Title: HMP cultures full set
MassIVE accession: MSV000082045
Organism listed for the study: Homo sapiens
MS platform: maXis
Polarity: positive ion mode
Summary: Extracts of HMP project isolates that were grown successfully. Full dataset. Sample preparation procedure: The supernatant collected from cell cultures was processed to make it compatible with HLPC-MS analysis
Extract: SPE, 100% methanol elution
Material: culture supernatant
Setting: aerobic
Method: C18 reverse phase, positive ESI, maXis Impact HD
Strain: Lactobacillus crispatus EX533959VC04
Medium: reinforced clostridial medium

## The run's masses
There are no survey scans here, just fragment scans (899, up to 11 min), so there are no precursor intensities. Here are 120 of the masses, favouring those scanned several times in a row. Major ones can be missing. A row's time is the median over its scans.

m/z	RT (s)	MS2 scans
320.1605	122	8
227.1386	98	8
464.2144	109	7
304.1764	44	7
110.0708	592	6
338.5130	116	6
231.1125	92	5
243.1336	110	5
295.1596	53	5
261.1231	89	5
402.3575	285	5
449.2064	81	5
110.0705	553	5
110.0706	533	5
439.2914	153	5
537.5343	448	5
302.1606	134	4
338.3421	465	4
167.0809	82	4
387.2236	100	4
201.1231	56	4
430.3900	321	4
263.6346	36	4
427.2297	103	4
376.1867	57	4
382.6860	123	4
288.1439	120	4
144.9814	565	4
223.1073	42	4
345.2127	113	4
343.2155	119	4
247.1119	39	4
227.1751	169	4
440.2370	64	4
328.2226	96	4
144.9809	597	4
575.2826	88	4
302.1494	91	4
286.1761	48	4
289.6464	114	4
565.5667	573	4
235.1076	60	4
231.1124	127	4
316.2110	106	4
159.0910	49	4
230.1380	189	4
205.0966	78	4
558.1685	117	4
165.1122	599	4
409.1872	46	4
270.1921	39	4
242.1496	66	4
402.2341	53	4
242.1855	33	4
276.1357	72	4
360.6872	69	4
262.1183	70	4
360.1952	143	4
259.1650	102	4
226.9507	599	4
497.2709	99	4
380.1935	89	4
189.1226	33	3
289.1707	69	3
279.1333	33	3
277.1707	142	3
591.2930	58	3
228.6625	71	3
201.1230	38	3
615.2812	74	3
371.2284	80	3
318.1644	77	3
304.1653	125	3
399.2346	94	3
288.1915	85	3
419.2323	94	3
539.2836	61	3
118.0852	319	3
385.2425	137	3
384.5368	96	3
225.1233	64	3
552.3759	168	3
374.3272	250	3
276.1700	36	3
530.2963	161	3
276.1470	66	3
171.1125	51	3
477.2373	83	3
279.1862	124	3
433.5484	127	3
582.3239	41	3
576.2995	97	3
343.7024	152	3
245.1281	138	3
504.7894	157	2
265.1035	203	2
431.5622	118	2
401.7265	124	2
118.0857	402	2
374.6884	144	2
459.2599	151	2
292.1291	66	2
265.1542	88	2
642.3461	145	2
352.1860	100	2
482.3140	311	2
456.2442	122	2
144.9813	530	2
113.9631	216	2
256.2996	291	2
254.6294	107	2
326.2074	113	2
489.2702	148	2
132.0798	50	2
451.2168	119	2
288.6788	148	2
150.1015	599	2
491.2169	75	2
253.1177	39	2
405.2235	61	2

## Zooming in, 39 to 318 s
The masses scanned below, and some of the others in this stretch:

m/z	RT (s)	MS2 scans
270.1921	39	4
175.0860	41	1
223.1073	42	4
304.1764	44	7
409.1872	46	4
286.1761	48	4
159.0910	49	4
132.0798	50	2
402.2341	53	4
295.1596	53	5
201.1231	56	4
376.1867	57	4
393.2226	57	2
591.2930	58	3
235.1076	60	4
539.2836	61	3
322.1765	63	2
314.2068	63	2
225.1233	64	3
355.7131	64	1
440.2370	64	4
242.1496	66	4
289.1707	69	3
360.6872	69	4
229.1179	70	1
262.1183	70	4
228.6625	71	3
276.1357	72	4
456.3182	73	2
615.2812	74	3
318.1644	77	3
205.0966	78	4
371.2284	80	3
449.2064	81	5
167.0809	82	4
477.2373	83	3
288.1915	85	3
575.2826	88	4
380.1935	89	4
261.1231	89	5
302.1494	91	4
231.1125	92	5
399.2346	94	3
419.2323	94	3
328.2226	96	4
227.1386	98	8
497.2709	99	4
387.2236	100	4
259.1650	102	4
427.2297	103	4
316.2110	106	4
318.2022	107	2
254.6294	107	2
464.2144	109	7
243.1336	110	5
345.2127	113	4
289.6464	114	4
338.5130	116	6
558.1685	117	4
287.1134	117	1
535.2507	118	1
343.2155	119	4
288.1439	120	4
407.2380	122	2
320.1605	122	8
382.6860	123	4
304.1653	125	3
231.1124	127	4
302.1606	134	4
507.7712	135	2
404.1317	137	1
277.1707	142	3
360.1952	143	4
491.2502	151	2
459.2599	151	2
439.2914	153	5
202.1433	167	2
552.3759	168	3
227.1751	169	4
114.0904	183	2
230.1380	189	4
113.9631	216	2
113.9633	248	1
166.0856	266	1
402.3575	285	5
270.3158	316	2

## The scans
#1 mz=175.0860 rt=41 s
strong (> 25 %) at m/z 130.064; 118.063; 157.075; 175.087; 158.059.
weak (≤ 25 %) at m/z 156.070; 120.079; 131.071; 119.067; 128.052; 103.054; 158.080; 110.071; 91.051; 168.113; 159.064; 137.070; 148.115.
Composition C10H11N2O+; not identified further. Estimated probability 1.00.
Peaks:
175.087: precursor
158.059: C10H8NO+ (NH3 lost)
157.075: C10H9N2+ (H2O lost)
130.064: C9H8N+ (CH3NO lost)
118.063: C8H8N+ (C2H3NO lost)
103.054: C8H7+ (C2H4N2O lost)

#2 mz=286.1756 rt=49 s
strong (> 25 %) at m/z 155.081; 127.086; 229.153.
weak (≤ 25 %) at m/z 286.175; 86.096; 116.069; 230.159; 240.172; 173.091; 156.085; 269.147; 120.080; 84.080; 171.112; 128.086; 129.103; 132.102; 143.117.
Likely formula C13H23N3O4 ([M+H]+, ion C13H24N3O4+). Estimated probability 0.97.
Peaks:
286.175: precursor
269.147: C13H21N2O4+ (NH3 lost)
229.153: C11H21N2O3+ (C2H3NO lost)
173.091: C7H13N2O3+
171.112: C8H15N2O2+
155.081: C7H11N2O2+
143.117: C7H15N2O+
132.102: C6H14NO2+
127.086: C6H11N2O+
116.069: C5H10NO2+
86.096: C5H12N+
84.080: C5H10N+
Chance of each structure for C13H23N3O4 [M+H]+:
Gly-Pro-Ile, CCC(C)C(NC(=O)C1CCCN1C(=O)CN)C(=O)O: 0.20
Gly-Pro-Leu, CC(C)CC(NC(=O)C1CCCN1C(=O)CN)C(=O)O: 0.17
not listed: 0.63

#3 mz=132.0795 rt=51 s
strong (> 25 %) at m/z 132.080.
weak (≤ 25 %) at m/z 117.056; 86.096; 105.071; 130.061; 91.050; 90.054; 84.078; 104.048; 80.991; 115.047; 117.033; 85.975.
Ion formula probably C9H10N+. This scan alone may not settle the call.

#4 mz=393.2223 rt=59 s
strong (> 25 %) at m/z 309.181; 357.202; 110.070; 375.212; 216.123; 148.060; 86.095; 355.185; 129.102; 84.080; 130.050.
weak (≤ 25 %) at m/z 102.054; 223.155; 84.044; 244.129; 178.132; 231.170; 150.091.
Ion formula probably C17H33N2O8+. This scan alone may not settle the call. Estimated probability 0.75.
Peaks:
375.212: C17H31N2O7+ (H2O lost)
357.202: C17H29N2O6+ (2 H2O lost)
309.181: C16H25N2O4+
231.170: C11H23N2O3+
223.155: C13H21NO2+•
216.123: C10H18NO4+
150.091: C9H12NO+
148.060: C5H10NO4+
130.050: C5H8NO3+
102.054: C4H8NO2+
86.095: C5H12N+
84.080: C5H10N+
84.044: C4H6NO+

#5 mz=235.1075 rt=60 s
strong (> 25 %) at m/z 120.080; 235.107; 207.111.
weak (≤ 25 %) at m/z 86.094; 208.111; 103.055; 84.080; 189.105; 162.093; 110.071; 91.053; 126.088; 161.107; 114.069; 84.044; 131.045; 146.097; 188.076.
Likely formula C12H14N2O3 ([M+H]+, ion C12H15N2O3+). Estimated probability 0.91. Likely class: Carboxylic acids and derivatives.
Peaks:
235.107: precursor
207.111: C11H15N2O2+ (CO lost)
161.107: C10H13N2+ (C2H2O3 lost)
146.097: C10H12N+ (C2H3NO3 lost)
131.045: C4H7N2O3+
103.055: C8H7+
91.053: C7H7+
84.080: C5H10N+
84.044: C4H6NO+

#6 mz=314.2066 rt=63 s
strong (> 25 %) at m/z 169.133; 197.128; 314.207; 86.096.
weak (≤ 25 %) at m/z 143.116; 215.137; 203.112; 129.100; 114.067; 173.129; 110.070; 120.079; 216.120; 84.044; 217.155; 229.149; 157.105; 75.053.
Likely formula C15H27N3O4 ([M+H]+, ion C15H28N3O4+). Estimated probability 0.92.
Peaks:
314.207: precursor
217.155: C10H21N2O3+ (C5H7NO lost)
215.137: C10H19N2O3+ (C5H9NO lost)
197.128: C10H17N2O2+
173.129: C8H17N2O2+
169.133: C9H17N2O+
143.116: C7H15N2O+
114.067: C4H8N3O+
110.070: C5H8N3+
86.096: C5H12N+
84.044: C4H6NO+
Chance of each structure for C15H27N3O4 [M+H]+:
Pro-Val-Val, CC(C)C(NC(=O)C(NC(=O)C1CCCN1)C(C)C)C(=O)O: 0.43
not listed: 0.57

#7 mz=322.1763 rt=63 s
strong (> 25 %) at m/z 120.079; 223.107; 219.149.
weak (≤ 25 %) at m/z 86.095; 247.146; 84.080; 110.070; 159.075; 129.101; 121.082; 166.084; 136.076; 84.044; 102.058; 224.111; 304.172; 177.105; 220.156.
Likely formula C16H23N3O4 ([M+H]+, ion C16H24N3O4+). Estimated probability 0.94.
Peaks:
223.107: C11H15N2O3+ (C5H9NO lost)
219.149: C13H19N2O+
136.076: C8H10NO+
110.070: C5H8N3+
86.095: C5H12N+
84.080: C5H10N+
84.044: C4H6NO+
Chance of each structure for C16H23N3O4 [M+H]+:
Phe-Val-Gly, CC(C)C(NC(=O)C(N)Cc1ccccc1)C(=O)NCC(=O)O: 0.17
Val-Phe-Gly, CC(C)C(N)C(=O)NC(Cc1ccccc1)C(=O)NCC(=O)O: 0.08
Phe-Gly-Val, CC(C)C(NC(=O)CNC(=O)C(N)Cc1ccccc1)C(=O)O: 0.04
not listed: 0.71

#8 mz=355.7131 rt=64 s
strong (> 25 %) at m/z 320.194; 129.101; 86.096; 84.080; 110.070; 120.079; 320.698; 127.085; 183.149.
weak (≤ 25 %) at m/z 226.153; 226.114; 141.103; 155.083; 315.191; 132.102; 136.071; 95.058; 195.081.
Low-mass fragments fit 86.096 C5H12N+, 84.080 C5H10N+. No confident formula. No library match.

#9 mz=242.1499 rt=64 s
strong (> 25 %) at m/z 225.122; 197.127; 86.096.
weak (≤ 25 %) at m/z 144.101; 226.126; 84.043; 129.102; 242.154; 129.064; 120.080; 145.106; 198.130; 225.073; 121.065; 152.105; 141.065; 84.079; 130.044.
Tentatively CC(C)CC1NC(=O)C(CCC(N)=O)NC1=O or a related isomer (C11H19N3O3, [M+H]+). Estimated probability 0.68. Likely class: Carboxylic acids and derivatives.
Peaks:
225.122: C11H17N2O3+ (NH3 lost)
197.127: C10H17N2O2+ (CH3NO lost)
144.101: C7H14NO2+ (C4H6N2O lost)
129.064: C5H9N2O2+
86.096: C5H12N+
84.043: C4H6NO+

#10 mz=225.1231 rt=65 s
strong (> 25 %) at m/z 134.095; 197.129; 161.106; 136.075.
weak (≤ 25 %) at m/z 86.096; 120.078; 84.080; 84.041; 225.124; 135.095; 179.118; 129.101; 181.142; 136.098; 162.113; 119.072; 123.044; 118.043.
Elutes with scan 9, and together they fit one molecule, C11H19N3O3, as [M+H]+ there and [M+H-NH3]+ here. The ion is then C11H17N2O3+.
Peaks:
225.124: precursor
197.129: C10H17N2O2+ (CO lost)
179.118: C10H15N2O+ (CH2O2 lost)
161.106: C10H13N2+ (CH2O2 + H2O lost)
136.075: C8H10NO+ (C3H7NO2 lost)
134.095: C9H12N+ (C2H5NO3 lost)
123.044: C7H7O2+
86.096: C5H12N+
84.080: C5H10N+

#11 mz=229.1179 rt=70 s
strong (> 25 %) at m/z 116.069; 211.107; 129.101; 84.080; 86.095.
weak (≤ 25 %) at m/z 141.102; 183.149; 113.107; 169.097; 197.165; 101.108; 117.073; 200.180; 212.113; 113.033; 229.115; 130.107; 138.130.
Likely formula C10H16N2O4 ([M+H]+, ion C10H17N2O4+). Estimated probability 0.96.
Peaks:
211.107: C10H15N2O3+ (H2O lost)
169.097: C8H13N2O2+ (C2H4O2 lost)
141.102: C7H13N2O+ (C3H4O3 lost)
116.069: C5H10NO2+
113.107: C6H13N2+
113.033: C4H5N2O2+
86.095: C5H12N+
84.080: C5H10N+
Chance of each structure for C10H16N2O4 [M+H]+:
CC(C)CC1NC(=O)C(CC(=O)O)NC1=O: 0.20
not listed: 0.80

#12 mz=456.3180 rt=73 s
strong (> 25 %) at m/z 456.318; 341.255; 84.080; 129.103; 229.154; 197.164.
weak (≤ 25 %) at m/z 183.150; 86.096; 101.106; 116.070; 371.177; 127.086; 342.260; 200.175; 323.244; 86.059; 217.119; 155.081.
Likely formula C22H41N5O5 ([M+H]+, ion C22H42N5O5+). Estimated probability 0.96.
Peaks:
456.318: precursor
341.255: C17H33N4O3+
323.244: C17H31N4O2+
229.154: C11H21N2O3+
217.119: C9H17N2O4+
200.175: C10H22N3O+
197.164: C11H21N2O+
183.150: C10H19N2O+
155.081: C7H11N2O2+
127.086: C6H11N2O+
116.070: C5H10NO2+
101.106: C5H13N2+
86.096: C5H12N+
84.080: C5H10N+
Chance of each structure for C22H41N5O5 [M+H]+:
CC(C)CC(NC(=O)C(NC(=O)C(N)CCCCN)C(C)C)C(=O)N1CCCC1C(=O)O (in silico): 0.09
CCC(C)C(NC(=O)C(NC(=O)C(N)CCCCN)C(C)C)C(=O)N1CCCC1C(=O)O (in silico): 0.03
not listed: 0.88

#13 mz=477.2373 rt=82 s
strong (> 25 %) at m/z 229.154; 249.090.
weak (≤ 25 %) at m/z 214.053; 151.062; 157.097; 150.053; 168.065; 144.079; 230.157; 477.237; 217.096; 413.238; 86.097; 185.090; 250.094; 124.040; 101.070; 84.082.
Likely formula C20H36N4O7S ([M+H]+, ion C20H37N4O7S+). Estimated probability 0.90. Likely class: Polypeptides.
Peaks:
477.237: precursor
413.238: C19H33N4O6+ (CH4OS lost)
229.154: C11H21N2O3+
217.096: C12H13N2O2+
214.053: C9H12NO3S+
168.065: C8H10NO3+
157.097: C7H13N2O2+
151.062: C8H9NO2+•
144.079: C10H10N+
86.097: C5H12N+
Chance of each structure for C20H36N4O7S [M+H]+:
CCC(C)C(NC(=O)C1CCCN1C(=O)C(CCS(C)=O)NC(=O)C(N)C(C)O)C(=O)O (in silico): 0.08
CC(C)CC(NC(=O)C1CCCN1C(=O)C(CCS(C)=O)NC(=O)C(N)C(C)O)C(=O)O (in silico): 0.03
not listed: 0.89

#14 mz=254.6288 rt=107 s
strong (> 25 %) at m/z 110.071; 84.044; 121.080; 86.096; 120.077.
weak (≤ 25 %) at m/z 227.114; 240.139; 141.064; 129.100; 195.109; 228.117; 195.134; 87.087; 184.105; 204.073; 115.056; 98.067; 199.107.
No confident formula. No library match.

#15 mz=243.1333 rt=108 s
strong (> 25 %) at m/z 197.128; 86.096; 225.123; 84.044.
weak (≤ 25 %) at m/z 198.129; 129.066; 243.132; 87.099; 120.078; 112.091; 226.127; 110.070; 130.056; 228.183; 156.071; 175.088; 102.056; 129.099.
Likely formula C11H18N2O4 ([M+H]+, ion C11H19N2O4+). Estimated probability 0.81.
Peaks:
243.132: precursor
225.123: C11H17N2O3+ (H2O lost)
197.128: C10H17N2O2+ (CH2O2 lost)
129.066: C5H9N2O2+
86.096: C5H12N+
84.044: C4H6NO+
Chance of each structure for C11H18N2O4 [M+H]+:
3-(5-butan-2-yl-3,6-dioxopiperazin-2-yl)propanoic acid, CCC(C)C1NC(=O)C(CCC(=O)O)NC1=O: 0.07
PyroglutamylIsoleucine, CCC(C)C(NC(=O)C1CCC(=O)N1)C(=O)O: 0.06
Pyroglutamylleucine, CC(C)CC(NC(=O)C1CCC(=O)N1)C(=O)O: 0.05
not listed: 0.82

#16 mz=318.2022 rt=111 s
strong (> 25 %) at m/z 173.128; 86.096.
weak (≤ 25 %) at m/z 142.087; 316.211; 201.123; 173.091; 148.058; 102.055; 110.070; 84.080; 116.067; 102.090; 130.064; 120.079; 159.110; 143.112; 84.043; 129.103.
Likely formula C14H27N3O5 ([M+H]+, ion C14H28N3O5+). Estimated probability 0.94.
Peaks:
201.123: C9H17N2O3+
173.128: C8H17N2O2+
173.091: C7H13N2O3+
142.087: C7H12NO2+
130.064: C9H8N+
110.070: C5H8N3+
102.090: C5H12NO+
102.055: C4H8NO2+
86.096: C5H12N+
84.080: C5H10N+
84.043: C4H6NO+
Chance of each structure for C14H27N3O5 [M+H]+:
Ser-Ile-Val, CCC(C)C(NC(=O)C(N)CO)C(=O)NC(C(=O)O)C(C)C: 0.10
Ser-Leu-Val, CC(C)CC(NC(=O)C(N)CO)C(=O)NC(C(=O)O)C(C)C: 0.08
not listed: 0.82

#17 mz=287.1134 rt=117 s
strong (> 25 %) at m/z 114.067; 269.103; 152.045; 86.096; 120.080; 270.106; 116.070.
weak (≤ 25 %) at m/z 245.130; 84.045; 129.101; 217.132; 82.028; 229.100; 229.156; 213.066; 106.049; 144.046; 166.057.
Likely formula C14H14N4O3 ([M+H]+, ion C14H15N4O3+). Estimated probability 0.72.
Peaks:
269.103: C14H13N4O2+ (H2O lost)
213.066: C12H9N2O2+ (C2H6N2O lost)
152.045: C6H6N3O2+
114.067: C4H8N3O+
106.049: C3H8NO3+
84.045: C4H6NO+
82.028: C4H4NO+

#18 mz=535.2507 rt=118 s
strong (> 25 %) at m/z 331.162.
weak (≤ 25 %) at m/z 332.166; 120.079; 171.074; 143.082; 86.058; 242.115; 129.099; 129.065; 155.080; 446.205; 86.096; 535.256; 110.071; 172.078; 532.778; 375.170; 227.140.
Likely formula C24H34N6O8 ([M+H]+, ion C24H35N6O8+). Estimated probability 0.92. Likely class: Carboxylic acids and derivatives.
Peaks:
143.082: C6H11N2O2+
129.065: C5H9N2O2+
110.071: C5H8N3+
86.096: C5H12N+

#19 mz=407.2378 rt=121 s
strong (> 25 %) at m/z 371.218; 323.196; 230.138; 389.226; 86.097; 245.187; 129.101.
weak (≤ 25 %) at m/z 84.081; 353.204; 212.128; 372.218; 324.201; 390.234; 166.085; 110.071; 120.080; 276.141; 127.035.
Ion formula probably C18H35N2O8+. Estimated probability 0.81.
Peaks:
389.226: C18H33N2O7+ (H2O lost)
371.218: C18H31N2O6+ (2 H2O lost)
353.204: C18H29N2O5+ (3 H2O lost)
323.196: C17H27N2O4+
245.187: C12H25N2O3+
230.138: C11H20NO4+
212.128: C11H18NO3+
166.085: C9H12NO2+
86.097: C5H12N+
84.081: C5H10N+

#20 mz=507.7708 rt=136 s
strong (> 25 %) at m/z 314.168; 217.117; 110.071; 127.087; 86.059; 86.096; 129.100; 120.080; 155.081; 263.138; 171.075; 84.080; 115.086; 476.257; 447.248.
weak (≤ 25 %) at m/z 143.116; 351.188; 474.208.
Low-mass fragments fit 127.087 C6H11N2O+, 115.086 C5H11N2O+, 86.096 C5H12N+, 86.059 C4H8NO+, 84.080 C5H10N+. No confident formula. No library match.

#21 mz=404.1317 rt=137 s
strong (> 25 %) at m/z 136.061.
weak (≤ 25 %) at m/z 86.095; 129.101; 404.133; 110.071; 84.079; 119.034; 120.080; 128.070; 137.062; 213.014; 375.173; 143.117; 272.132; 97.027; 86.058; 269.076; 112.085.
Tentatively B-Factor, CCCCOP(=O)(O)OC1C(CO)OC(n2cnc3c(N)ncnc32)C1O or a related isomer (C14H22N5O7P, [M+H]+). Estimated probability 0.52. Likely class: Purine nucleotides.
Peaks:
404.133: precursor
143.117: C7H15N2O+
128.070: C6H10NO2+
97.027: C5H5O2+
86.095: C5H12N+
Chance of each structure for C14H22N5O7P [M+H]+:
B-Factor, CCCCOP(=O)(O)OC1C(CO)OC(n2cnc3c(N)ncnc32)C1O: 0.22
CCCCOC1C(OP(=O)(O)O)C(CO)OC1n1cnc2c(N)ncnc21 (in silico): 0.08
not listed: 0.70

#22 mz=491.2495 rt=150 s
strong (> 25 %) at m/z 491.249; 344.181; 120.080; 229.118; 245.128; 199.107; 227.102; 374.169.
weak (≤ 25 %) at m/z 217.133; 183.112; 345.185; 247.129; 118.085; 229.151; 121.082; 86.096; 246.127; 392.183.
Likely formula C24H34N4O7 ([M+H]+, ion C24H35N4O7+). Estimated probability 0.98.
Peaks:
491.249: precursor
374.169: C19H24N3O5+
344.181: C15H26N3O6+
247.129: C10H19N2O5+
246.127: C18H16N+
245.128: C14H17N2O2+
229.118: C10H17N2O4+
227.102: C10H15N2O4+
217.133: C13H17N2O+
199.107: C9H15N2O3+
183.112: C9H15N2O2+
86.096: C5H12N+
Chance of each structure for C24H34N4O7 [M+H]+:
CC(C)C(NC(=O)C(CCC(=O)O)NC(=O)C1CCCN1C(=O)C(N)Cc1ccccc1)C(=O)O (in silico): 0.23
not listed: 0.77

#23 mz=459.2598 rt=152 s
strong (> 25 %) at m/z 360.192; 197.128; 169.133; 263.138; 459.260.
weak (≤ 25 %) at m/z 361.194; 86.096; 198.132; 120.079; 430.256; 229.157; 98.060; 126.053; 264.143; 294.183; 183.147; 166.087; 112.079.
Likely formula C24H34N4O5 ([M+H]+, ion C24H35N4O5+). Estimated probability 0.97.
Peaks:
459.260: precursor
360.192: C19H26N3O4+ (C5H9NO lost)
263.138: C14H19N2O3+
197.128: C10H17N2O2+
169.133: C9H17N2O+
98.060: C5H8NO+
86.096: C5H12N+
Chance of each structure for C24H34N4O5 [M+H]+:
CC(C)C(N)C(=O)N1CCCC1C(=O)N1CCCC1C(=O)NC(Cc1ccccc1)C(=O)O (in silico): 0.23
not listed: 0.77

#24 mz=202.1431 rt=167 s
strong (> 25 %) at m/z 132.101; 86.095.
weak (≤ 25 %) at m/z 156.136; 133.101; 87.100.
Likely formula C10H19NO3 ([M+H]+, ion C10H20NO3+). Estimated probability 0.97. Likely class: Carboxylic acids and derivatives.
Peaks:
132.101: C6H14NO2+ (C4H6O lost)
86.095: C5H12N+

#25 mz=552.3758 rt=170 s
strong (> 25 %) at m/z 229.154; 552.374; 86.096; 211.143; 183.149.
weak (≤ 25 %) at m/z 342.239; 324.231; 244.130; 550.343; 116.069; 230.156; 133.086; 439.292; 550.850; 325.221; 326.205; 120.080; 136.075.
Likely formula C28H49N5O6 ([M+H]+, ion C28H50N5O6+). Estimated probability 0.93.
Peaks:
552.374: precursor
326.205: C16H28N3O4+
325.221: C16H29N4O3+
229.154: C11H21N2O3+
211.143: C11H19N2O2+
183.149: C10H19N2O+
136.075: C8H10NO+
86.096: C5H12N+
Chance of each structure for C28H49N5O6 [M+H]+:
CCC(C)C(N)C(=O)N1CCCC1C(=O)NC(C(=O)N1CCCC1C(=O)NC(C(=O)O)C(C)CC)C(C)CC (in silico): 0.10
CC(C)CC(N)C(=O)N1CCCC1C(=O)NC(CC(C)C)C(=O)N1CCCC1C(=O)NC(CC(C)C)C(=O)O: 0.04
not listed: 0.86

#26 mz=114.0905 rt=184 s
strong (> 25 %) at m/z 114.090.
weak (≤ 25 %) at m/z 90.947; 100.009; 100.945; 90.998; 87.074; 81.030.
Composition C6H12NO+; not identified further. This scan alone may not settle the call.

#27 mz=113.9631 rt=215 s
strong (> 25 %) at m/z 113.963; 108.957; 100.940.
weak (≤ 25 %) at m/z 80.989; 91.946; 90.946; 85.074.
Reads as inorganic or metal-containing ion. Estimated probability 0.80.

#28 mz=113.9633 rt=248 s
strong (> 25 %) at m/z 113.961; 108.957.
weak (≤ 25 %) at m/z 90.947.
Reads as inorganic or metal-containing ion. Estimated probability 0.80.

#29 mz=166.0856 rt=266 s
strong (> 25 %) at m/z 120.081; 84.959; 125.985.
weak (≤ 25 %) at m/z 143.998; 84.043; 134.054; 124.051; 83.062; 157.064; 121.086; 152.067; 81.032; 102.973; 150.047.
Ion formula probably C9H12NO2+. This scan alone may not settle the call. Some main peaks are unassigned, so the spectrum may be mixed.

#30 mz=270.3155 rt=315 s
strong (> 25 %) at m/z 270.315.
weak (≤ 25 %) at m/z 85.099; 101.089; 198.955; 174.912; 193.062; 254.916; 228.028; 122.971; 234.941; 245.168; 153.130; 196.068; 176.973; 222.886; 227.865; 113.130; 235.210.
Ion formula probably C18H40N+.

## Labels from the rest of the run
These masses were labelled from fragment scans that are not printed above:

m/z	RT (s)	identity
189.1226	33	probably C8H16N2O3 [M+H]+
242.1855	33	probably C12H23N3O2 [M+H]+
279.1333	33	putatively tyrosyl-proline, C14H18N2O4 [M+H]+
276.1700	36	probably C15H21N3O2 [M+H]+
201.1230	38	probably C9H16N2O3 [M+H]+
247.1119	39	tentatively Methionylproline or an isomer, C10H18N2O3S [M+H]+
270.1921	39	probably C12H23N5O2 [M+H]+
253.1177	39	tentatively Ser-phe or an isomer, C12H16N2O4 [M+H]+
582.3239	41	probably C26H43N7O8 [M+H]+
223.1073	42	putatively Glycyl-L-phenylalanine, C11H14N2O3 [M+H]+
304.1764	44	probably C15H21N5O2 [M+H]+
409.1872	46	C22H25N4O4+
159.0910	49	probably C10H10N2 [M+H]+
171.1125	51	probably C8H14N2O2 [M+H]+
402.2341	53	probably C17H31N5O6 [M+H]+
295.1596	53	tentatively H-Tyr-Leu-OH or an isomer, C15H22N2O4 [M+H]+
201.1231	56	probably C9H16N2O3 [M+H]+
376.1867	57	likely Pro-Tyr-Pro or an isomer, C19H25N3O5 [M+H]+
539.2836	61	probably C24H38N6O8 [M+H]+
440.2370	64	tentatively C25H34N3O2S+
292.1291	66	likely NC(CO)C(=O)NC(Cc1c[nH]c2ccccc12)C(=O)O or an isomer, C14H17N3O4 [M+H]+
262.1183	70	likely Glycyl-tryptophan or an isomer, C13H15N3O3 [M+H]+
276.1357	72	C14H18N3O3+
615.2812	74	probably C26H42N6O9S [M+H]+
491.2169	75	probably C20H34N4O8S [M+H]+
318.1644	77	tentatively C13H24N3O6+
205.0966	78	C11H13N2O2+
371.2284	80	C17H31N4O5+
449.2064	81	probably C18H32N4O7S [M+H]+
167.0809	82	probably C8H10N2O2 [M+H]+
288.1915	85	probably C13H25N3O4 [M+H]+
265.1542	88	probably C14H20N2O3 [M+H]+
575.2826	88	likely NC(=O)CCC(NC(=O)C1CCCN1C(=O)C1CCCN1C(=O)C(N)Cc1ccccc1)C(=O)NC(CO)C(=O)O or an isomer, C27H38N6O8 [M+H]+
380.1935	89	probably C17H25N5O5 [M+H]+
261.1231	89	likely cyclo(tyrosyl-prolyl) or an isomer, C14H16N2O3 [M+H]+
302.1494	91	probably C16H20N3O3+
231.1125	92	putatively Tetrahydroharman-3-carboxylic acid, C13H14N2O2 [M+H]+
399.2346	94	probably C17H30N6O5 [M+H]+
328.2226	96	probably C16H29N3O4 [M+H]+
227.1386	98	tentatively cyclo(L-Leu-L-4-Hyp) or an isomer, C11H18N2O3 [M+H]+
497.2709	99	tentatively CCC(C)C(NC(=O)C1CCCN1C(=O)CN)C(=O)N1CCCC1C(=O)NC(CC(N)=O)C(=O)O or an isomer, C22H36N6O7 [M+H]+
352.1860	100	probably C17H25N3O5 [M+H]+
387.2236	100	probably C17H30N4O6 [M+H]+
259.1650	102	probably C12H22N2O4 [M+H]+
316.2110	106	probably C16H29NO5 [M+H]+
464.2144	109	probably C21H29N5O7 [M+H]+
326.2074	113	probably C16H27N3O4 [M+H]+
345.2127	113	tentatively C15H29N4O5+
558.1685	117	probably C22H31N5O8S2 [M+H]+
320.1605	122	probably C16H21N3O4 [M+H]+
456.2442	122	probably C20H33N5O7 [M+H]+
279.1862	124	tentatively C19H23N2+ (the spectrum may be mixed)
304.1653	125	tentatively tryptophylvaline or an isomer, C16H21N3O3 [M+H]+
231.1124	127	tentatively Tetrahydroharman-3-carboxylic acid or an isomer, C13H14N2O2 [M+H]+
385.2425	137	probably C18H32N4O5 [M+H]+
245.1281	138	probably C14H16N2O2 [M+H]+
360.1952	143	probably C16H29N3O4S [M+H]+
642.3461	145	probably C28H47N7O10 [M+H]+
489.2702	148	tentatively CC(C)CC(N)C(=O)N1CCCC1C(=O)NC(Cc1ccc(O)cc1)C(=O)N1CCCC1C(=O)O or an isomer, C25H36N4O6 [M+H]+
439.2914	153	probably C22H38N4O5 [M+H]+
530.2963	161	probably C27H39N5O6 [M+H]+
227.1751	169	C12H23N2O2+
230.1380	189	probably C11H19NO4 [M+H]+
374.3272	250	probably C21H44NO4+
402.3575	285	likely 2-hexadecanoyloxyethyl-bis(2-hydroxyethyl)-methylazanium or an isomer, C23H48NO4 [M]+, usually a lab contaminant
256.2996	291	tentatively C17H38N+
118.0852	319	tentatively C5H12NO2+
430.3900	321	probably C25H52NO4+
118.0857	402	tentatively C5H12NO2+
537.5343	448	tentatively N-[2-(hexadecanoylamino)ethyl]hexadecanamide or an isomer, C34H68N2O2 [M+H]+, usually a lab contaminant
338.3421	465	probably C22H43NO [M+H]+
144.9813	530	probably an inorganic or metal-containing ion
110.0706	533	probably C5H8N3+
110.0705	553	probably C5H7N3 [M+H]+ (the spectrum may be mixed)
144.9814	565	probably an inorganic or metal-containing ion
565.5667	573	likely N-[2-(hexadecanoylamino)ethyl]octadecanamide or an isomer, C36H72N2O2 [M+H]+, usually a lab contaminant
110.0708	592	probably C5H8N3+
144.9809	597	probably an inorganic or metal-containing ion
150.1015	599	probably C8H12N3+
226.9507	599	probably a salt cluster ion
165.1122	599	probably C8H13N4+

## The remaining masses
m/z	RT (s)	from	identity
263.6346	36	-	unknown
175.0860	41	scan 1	C10H11N2O+
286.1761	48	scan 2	probably C13H23N3O4 [M+H]+
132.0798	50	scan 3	tentatively C9H10N+
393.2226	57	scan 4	tentatively C17H33N2O8+
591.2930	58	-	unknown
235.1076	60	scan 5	probably C12H14N2O3 [M+H]+
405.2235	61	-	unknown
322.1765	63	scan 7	probably C16H23N3O4 [M+H]+
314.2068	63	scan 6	probably C15H27N3O4 [M+H]+
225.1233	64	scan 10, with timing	probably [M+H-NH3]+ of the molecule that gives 242.1496 (tentatively CC(C)CC1NC(=O)C(CCC(N)=O)NC1=O or an isomer)
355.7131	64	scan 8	unknown
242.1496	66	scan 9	tentatively CC(C)CC1NC(=O)C(CCC(N)=O)NC1=O or an isomer, C11H19N3O3 [M+H]+
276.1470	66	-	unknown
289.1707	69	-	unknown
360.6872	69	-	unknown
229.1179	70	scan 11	probably C10H16N2O4 [M+H]+
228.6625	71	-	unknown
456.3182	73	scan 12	probably C22H41N5O5 [M+H]+
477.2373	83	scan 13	probably C20H36N4O7S [M+H]+
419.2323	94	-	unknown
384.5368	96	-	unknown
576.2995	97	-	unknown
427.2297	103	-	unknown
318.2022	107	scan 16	probably C14H27N3O5 [M+H]+
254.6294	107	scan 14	unknown
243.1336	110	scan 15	probably C11H18N2O4 [M+H]+
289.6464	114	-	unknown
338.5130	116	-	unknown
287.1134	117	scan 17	probably C14H14N4O3 [M+H]+
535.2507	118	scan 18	probably C24H34N6O8 [M+H]+
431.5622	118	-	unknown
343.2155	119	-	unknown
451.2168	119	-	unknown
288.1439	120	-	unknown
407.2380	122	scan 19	tentatively C18H35N2O8+
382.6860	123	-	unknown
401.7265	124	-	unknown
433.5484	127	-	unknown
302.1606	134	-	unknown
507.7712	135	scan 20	unknown
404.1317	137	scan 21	tentatively B-Factor or an isomer, C14H22N5O7P [M+H]+
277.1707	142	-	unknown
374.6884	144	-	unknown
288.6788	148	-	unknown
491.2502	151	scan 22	probably C24H34N4O7 [M+H]+
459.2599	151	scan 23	probably C24H34N4O5 [M+H]+
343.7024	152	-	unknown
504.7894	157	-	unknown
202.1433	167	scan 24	probably C10H19NO3 [M+H]+
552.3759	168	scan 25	probably C28H49N5O6 [M+H]+
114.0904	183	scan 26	probably C6H12NO+
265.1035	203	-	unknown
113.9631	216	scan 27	probably an inorganic or metal-containing ion
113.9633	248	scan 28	probably an inorganic or metal-containing ion
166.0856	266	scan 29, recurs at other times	tentatively C9H12NO2+ (the spectrum may be mixed) (perhaps background, or a peak's tail)
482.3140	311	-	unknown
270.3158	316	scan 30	tentatively C18H40N+

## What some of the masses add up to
- At 66 s, 2 masses probably come from one molecule, tentatively CC(C)CC1NC(=O)C(CCC(N)=O)NC1=O or an isomer (C11H19N3O3): 242.1496 [M+H]+ and 225.1233 [M+H-NH3]+.